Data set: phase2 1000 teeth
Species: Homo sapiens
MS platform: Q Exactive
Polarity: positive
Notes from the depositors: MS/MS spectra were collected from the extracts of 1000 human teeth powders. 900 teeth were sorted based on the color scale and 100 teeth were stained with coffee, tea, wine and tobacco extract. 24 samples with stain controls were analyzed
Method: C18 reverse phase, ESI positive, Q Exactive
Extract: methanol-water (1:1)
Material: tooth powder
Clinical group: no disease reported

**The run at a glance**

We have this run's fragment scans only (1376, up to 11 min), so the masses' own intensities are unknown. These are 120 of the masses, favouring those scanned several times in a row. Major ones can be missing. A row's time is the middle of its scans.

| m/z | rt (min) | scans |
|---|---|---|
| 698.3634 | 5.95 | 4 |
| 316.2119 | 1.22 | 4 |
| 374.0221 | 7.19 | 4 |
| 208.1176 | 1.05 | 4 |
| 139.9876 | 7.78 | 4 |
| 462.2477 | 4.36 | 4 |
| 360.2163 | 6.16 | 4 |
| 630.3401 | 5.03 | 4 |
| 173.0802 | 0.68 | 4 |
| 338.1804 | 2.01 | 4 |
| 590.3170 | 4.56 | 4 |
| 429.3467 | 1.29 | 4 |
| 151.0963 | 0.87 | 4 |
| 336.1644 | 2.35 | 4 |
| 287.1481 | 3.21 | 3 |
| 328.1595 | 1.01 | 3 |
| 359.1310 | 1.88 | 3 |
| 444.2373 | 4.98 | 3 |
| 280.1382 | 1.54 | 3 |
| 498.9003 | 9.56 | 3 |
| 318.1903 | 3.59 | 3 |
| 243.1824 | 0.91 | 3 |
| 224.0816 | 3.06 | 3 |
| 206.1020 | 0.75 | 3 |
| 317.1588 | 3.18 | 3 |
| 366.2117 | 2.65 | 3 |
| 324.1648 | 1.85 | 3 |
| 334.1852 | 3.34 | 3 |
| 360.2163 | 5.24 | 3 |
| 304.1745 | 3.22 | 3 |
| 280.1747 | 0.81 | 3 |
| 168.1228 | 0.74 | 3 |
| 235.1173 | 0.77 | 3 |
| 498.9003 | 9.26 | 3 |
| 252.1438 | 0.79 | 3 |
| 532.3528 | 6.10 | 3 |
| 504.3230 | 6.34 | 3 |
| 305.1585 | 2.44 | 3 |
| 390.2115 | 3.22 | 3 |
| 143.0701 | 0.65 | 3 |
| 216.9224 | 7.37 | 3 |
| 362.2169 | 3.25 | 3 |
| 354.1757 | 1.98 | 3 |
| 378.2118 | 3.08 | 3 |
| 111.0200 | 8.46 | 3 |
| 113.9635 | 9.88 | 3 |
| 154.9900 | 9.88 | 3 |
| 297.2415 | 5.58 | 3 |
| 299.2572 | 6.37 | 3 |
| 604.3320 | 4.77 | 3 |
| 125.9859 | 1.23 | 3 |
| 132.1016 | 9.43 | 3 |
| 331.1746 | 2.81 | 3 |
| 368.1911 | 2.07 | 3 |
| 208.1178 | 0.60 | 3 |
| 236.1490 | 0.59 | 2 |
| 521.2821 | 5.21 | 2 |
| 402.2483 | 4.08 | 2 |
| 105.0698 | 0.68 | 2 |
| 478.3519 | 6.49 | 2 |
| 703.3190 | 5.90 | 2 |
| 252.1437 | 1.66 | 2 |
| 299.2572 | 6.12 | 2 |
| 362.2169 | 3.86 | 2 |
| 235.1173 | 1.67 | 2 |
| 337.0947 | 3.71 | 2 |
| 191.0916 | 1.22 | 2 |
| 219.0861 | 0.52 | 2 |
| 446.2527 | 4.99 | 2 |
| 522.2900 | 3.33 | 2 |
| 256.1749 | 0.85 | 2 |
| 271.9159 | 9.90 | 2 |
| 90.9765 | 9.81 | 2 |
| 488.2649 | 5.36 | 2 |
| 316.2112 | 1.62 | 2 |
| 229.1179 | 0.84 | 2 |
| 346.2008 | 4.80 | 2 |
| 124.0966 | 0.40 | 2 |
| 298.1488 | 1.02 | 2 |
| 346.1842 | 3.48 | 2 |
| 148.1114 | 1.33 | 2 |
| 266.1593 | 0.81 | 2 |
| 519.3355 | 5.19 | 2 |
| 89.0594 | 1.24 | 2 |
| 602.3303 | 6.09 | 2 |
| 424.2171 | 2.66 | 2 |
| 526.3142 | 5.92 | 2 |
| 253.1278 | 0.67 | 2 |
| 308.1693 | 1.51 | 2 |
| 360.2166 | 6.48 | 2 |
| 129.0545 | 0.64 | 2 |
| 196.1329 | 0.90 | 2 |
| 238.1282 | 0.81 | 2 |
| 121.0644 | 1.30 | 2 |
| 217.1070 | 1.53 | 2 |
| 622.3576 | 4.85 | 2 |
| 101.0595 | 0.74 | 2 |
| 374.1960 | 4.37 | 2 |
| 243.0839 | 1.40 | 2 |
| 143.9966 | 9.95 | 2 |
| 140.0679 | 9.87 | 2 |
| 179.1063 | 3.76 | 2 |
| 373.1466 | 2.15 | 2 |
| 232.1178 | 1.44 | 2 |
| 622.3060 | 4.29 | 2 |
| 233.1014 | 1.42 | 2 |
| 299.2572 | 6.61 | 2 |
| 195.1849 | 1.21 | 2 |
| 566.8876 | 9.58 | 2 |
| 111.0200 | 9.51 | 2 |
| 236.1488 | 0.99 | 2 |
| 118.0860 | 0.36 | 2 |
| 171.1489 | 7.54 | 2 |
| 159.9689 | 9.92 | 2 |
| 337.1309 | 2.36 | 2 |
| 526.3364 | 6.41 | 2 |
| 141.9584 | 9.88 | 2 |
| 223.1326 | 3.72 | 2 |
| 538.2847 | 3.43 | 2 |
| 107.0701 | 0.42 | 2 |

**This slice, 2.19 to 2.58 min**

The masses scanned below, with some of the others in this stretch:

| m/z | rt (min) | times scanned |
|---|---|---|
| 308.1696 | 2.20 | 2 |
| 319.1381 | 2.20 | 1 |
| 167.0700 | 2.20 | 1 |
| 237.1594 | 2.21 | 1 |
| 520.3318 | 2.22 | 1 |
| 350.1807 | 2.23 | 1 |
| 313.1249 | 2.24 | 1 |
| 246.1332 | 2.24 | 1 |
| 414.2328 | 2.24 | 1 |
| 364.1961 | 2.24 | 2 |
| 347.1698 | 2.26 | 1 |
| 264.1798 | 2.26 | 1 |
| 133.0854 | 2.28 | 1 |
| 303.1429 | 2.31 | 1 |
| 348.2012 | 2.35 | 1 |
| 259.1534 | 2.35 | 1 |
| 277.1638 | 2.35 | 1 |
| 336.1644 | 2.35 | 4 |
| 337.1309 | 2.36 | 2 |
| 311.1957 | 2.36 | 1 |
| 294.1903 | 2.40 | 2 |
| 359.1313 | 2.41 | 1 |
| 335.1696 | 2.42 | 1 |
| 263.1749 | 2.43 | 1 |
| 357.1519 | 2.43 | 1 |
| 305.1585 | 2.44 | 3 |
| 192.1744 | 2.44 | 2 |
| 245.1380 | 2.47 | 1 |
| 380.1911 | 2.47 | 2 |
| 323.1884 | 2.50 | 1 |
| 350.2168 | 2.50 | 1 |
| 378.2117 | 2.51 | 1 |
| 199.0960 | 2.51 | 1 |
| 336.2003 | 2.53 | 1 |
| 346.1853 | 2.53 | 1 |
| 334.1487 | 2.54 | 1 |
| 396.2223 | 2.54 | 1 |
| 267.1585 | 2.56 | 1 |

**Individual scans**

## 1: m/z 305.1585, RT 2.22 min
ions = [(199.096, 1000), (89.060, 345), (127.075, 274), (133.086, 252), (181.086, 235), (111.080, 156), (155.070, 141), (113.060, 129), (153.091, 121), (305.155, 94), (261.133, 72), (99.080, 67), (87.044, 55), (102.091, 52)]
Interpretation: Ion C14H25O7+, likely [M+H]+ of C14H24O7; structure open. Estimated probability 0.72.
Fragment ions:
  261.133 C12H21O6+
  199.096 C10H15O4+
  155.070 C8H11O3+
  153.091 C9H13O2+
  133.086 C6H13O3+
  127.075 C7H11O2+
  113.060 C6H9O2+
  111.080 C7H11O+
  99.080 C6H11O+
  89.060 C4H9O2+
  87.044 C4H7O2+

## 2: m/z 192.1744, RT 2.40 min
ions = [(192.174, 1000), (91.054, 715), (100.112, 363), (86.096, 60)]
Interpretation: Tentatively Benzyl-triethylammonium, CC[N+](CC)(CC)Cc1ccccc1 or a related isomer (C13H22N, [M]+). Estimated probability 0.68. Class: Benzene and substituted derivatives.
Fragment ions:
  192.174 C13H22N+ (precursor)
  100.112 C6H14N+
  91.054 C7H7+
  86.096 C5H12N+
Ranked candidates for C13H22N [M]+:
  47% Benzyl-triethylammonium, CC[N+](CC)(CC)Cc1ccccc1
  53% none of these

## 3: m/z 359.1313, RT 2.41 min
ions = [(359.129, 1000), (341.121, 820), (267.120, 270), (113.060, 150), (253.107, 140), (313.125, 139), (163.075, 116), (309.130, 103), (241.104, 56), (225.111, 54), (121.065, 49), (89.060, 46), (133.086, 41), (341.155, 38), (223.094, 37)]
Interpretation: Mass differences fit H2O to 341.121. Candidate ion formulas, none certain: C14H24NaO9+, score 0.73. The first would be C14H24O9 as [M+Na]+. Assuming C14H24NaO9+: assigned product ions: 341.121 C14H22NaO8+, 313.125 C13H22NaO7+, 267.120 C12H20NaO5+, 253.107 C13H17O5+, 241.104 C10H18NaO5+, 225.111 C12H17O4+, 223.094 C10H16NaO4+, 163.075 C10H11O2+, 133.086 C6H13O3+, 121.065 C8H9O+, 113.060 C6H9O2+, 89.060 C4H9O2+.

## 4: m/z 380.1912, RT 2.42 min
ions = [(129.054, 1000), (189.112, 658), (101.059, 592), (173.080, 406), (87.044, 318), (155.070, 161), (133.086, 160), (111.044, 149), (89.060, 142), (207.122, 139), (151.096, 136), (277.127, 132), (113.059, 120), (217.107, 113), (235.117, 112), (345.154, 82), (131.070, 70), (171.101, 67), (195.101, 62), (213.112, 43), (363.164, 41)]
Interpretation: Ion C16H30NO9+, likely [M+NH4]+ of C16H26O9; structure open. Estimated probability 0.86.
Fragment ions:
  363.164 C16H27O9+
  345.154 C16H25O8+
  277.127 C12H21O7+
  235.117 C10H19O6+
  217.107 C10H17O5+
  213.112 C11H17O4+
  207.122 C9H19O5+
  195.101 C11H15O3+
  189.112 C9H17O4+
  173.080 C8H13O4+
  171.101 C9H15O3+
  155.070 C8H11O3+
  151.096 C6H15O4+
  133.086 C6H13O3+
  131.070 C6H11O3+
  129.054 C6H9O3+
  113.059 C6H9O2+
  111.044 C6H7O2+
  101.059 C5H9O2+
  89.060 C4H9O2+
  87.044 C4H7O2+

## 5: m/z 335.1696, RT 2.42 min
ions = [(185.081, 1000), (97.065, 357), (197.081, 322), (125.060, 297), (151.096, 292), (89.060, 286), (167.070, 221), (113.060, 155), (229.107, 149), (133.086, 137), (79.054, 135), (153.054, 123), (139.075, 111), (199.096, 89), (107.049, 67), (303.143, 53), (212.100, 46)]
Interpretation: Ion formula probably C15H27O8+. Estimated probability 0.60.
Fragment ions:
  303.143 C14H23O7+
  229.107 C11H17O5+
  199.096 C10H15O4+
  185.081 C9H13O4+
  167.070 C9H11O3+
  153.054 C8H9O3+
  151.096 C6H15O4+
  139.075 C8H11O2+
  133.086 C6H13O3+
  125.060 C7H9O2+
  113.060 C6H9O2+
  107.049 C7H7O+
  97.065 C6H9O+
  89.060 C4H9O2+
  79.054 C6H7+

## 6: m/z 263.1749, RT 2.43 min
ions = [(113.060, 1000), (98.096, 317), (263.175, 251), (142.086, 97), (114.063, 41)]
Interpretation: The ion is C15H23N2O2+. Estimated probability 0.98.
Fragment ions:
  263.175 C15H23N2O2+ (precursor)
  142.086 C7H12NO2+
  113.060 C6H9O2+
  98.096 C6H12N+

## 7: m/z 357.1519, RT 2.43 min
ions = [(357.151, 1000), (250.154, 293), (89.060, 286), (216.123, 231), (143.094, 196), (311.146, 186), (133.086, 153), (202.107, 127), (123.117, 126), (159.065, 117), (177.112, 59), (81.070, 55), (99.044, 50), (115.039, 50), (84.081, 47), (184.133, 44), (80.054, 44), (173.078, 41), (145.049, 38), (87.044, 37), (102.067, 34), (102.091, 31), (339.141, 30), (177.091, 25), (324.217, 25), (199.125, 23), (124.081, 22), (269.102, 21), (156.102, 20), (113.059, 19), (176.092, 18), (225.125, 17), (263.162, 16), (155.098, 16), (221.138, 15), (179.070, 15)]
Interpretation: Mass differences fit H2O to 339.141, CH2O2 to 311.146. Fragments with one fitting formula: 159.065 C7H11O4+, 156.102 C8H14NO2+, 133.086 C6H13O3+, 123.117 C9H15+, 115.039 C5H7O3+, 113.059 C6H9O2+, 102.091 C5H12NO+, 99.044 C5H7O2+, 89.060 C4H9O2+, 87.044 C4H7O2+, 84.081 C5H10N+, 81.070 C6H9+. Often a marker: 133.086 (polyethylene glycol unit), 89.060 (polyethylene glycol unit), 84.081 (lysine or pipecolate immonium); isomers are possible.

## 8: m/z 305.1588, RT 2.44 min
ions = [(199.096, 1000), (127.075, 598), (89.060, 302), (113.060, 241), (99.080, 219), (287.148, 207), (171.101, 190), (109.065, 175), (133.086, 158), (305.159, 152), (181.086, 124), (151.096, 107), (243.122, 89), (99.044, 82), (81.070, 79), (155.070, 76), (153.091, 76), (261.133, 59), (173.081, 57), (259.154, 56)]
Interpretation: Ion formula probably C14H25O7+. Estimated probability 0.82.
Fragment ions:
  305.159 C14H25O7+ (precursor)
  287.148 C14H23O6+
  261.133 C12H21O6+
  259.154 C13H23O5+
  243.122 C12H19O5+
  199.096 C10H15O4+
  173.081 C8H13O4+
  171.101 C9H15O3+
  155.070 C8H11O3+
  153.091 C9H13O2+
  151.096 C6H15O4+
  133.086 C6H13O3+
  127.075 C7H11O2+
  113.060 C6H9O2+
  109.065 C7H9O+
  99.080 C6H11O+
  99.044 C5H7O2+
  89.060 C4H9O2+
  81.070 C6H9+

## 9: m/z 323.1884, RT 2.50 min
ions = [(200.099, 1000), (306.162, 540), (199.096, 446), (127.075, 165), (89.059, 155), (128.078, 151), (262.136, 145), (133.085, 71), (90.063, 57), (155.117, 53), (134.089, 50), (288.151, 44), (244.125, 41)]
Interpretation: Ion formula probably C14H28NO7+. What was isolated is the M+1 isotope of that ion.

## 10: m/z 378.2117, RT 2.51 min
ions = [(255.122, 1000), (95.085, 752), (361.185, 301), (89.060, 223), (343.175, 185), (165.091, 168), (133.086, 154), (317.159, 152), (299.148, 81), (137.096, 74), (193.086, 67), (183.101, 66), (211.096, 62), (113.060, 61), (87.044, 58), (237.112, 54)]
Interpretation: Mass differences fit NH3 to 361.185, H2O + NH3 to 343.175. Candidate ion formulas, none certain: C17H32NO8+, score 0.76. The first would be C17H28O8 as [M+NH4]+. Assuming C17H32NO8+: peaks explained: 361.185 C17H29O8+, 343.175 C17H27O7+, 317.159 C15H25O7+, 299.148 C15H23O6+, 193.086 C11H13O3+, 183.101 C10H15O3+, 165.091 C10H13O2+, 137.096 C9H13O+, 133.086 C6H13O3+, 113.060 C6H9O2+, 95.085 C7H11+, 89.060 C4H9O2+, 87.044 C4H7O2+.

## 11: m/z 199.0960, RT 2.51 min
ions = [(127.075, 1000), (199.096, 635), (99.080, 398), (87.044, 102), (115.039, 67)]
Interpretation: The ion is C10H15O4+. Estimated probability 0.98.
Fragment ions:
  199.096 C10H15O4+ (precursor)
  127.075 C7H11O2+
  115.039 C5H7O3+
  99.080 C6H11O+
  87.044 C4H7O2+

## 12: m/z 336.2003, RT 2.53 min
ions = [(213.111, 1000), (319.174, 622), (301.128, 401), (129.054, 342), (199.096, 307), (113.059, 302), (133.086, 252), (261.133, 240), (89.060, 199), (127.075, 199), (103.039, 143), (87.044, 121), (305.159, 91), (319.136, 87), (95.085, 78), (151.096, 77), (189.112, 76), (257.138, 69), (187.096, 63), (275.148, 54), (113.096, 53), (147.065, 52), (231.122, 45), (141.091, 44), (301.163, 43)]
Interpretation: Ion C15H30NO7+, likely [M+NH4]+ of C15H26O7; structure open. This scan alone may not settle the call. Estimated probability 0.78.
Fragment ions:
  319.174 C15H27O7+
  305.159 C14H25O7+
  301.163 C15H25O6+
  275.148 C13H23O6+
  261.133 C12H21O6+
  257.138 C13H21O5+
  231.122 C11H19O5+
  189.112 C9H17O4+
  187.096 C9H15O4+
  151.096 C6H15O4+
  147.065 C6H11O4+
  141.091 C8H13O2+
  133.086 C6H13O3+
  129.054 C6H9O3+
  127.075 C7H11O2+
  113.096 C7H13O+
  113.059 C6H9O2+
  103.039 C4H7O3+
  95.085 C7H11+
  89.060 C4H9O2+
  87.044 C4H7O2+

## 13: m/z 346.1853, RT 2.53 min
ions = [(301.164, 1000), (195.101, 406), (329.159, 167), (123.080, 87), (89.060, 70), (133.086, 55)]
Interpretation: Ion formula probably C16H28NO7+. Estimated probability 0.58.
Fragment ions:
  329.159 C16H25O7+
  301.164 C15H25O6+
  195.101 C11H15O3+
  133.086 C6H13O3+
  123.080 C8H11O+
  89.060 C4H9O2+

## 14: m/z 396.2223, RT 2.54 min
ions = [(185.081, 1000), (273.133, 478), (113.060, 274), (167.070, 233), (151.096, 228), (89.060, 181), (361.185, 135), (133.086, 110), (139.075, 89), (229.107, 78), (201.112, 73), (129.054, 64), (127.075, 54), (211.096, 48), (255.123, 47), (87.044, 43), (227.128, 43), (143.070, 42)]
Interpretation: Mass differences fit H2O + NH3 to 361.185. Candidate ion formulas, none certain: C17H34NO9+, score 0.64. The first would be C17H30O9 as [M+NH4]+. Assuming C17H34NO9+: assigned ions: 361.185 C17H29O8+, 211.096 C11H15O4+, 201.112 C10H17O4+, 185.081 C9H13O4+, 167.070 C9H11O3+, 151.096 C6H15O4+, 143.070 C7H11O3+, 139.075 C8H11O2+, 133.086 C6H13O3+, 129.054 C6H9O3+, 127.075 C7H11O2+, 113.060 C6H9O2+, 89.060 C4H9O2+, 87.044 C4H7O2+.

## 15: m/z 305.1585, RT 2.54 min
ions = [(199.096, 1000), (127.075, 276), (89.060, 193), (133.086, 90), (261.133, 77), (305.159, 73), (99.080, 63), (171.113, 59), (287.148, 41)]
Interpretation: Ion formula probably C14H25O7+. Estimated probability 0.82.
Fragment ions:
  305.159 C14H25O7+ (precursor)
  287.148 C14H23O6+
  261.133 C12H21O6+
  199.096 C10H15O4+
  133.086 C6H13O3+
  127.075 C7H11O2+
  99.080 C6H11O+
  89.060 C4H9O2+

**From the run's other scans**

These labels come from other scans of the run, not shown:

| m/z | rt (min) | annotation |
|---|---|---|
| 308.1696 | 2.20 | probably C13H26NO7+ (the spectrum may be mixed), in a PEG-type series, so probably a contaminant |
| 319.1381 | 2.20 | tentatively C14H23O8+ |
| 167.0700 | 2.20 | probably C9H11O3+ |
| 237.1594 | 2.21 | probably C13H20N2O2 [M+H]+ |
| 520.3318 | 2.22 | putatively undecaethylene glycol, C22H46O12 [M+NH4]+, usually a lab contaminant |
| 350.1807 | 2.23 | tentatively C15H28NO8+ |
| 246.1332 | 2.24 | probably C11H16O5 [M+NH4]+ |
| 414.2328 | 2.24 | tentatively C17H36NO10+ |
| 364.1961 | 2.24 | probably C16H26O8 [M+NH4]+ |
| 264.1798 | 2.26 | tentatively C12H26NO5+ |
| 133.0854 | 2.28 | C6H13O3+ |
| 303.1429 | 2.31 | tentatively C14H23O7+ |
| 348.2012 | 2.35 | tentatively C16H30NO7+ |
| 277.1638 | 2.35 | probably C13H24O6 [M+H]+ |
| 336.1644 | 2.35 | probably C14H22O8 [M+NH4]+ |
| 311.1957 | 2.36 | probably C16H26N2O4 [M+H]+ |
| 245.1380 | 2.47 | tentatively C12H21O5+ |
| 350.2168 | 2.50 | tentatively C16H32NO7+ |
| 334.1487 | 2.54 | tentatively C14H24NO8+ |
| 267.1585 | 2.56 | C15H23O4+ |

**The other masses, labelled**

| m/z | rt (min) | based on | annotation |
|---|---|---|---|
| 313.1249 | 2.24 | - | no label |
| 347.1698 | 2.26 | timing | probably [M+H]+ of the molecule that gives 364.1961 (C16H26O8) |
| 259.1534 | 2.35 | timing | probably [M+H-H2O]+ of the molecule that gives 277.1638 (C13H24O6) |
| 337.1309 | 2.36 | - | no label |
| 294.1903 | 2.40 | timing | probably [M+NH4]+ of the molecule that gives 277.1638 (C13H24O6) |
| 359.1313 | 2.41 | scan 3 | no label |
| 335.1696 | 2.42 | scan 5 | tentatively C15H27O8+ |
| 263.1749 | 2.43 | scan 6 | C15H23N2O2+ |
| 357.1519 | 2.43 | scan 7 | no label |
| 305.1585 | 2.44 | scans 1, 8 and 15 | probably C14H24O7 [M+H]+ |
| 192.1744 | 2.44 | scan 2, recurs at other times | tentatively Benzyl-triethylammonium or an isomer, C13H22N [M]+, usually a lab contaminant (perhaps background, or a peak's tail) |
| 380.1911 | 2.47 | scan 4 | probably C16H26O9 [M+NH4]+ |
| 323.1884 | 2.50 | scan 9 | perhaps an isotope peak of C14H28NO7+ |
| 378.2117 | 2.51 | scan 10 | no label |
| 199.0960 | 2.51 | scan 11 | C10H15O4+ |
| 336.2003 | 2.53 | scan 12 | probably C15H26O7 [M+NH4]+ |
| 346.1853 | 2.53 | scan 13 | tentatively C16H28NO7+ |
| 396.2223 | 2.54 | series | probably an ethoxylated polymer, in a series with steps of C2H4O |

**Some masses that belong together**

- At 2.24 min, 2 masses probably come from one molecule, C16H26O8: 364.1961 [M+NH4]+ and 347.1698 [M+H]+.
- At 2.35 min, 3 masses probably come from one molecule, C13H24O6: 277.1638 [M+H]+, 294.1903 [M+NH4]+ and 259.1534 [M+H-H2O]+.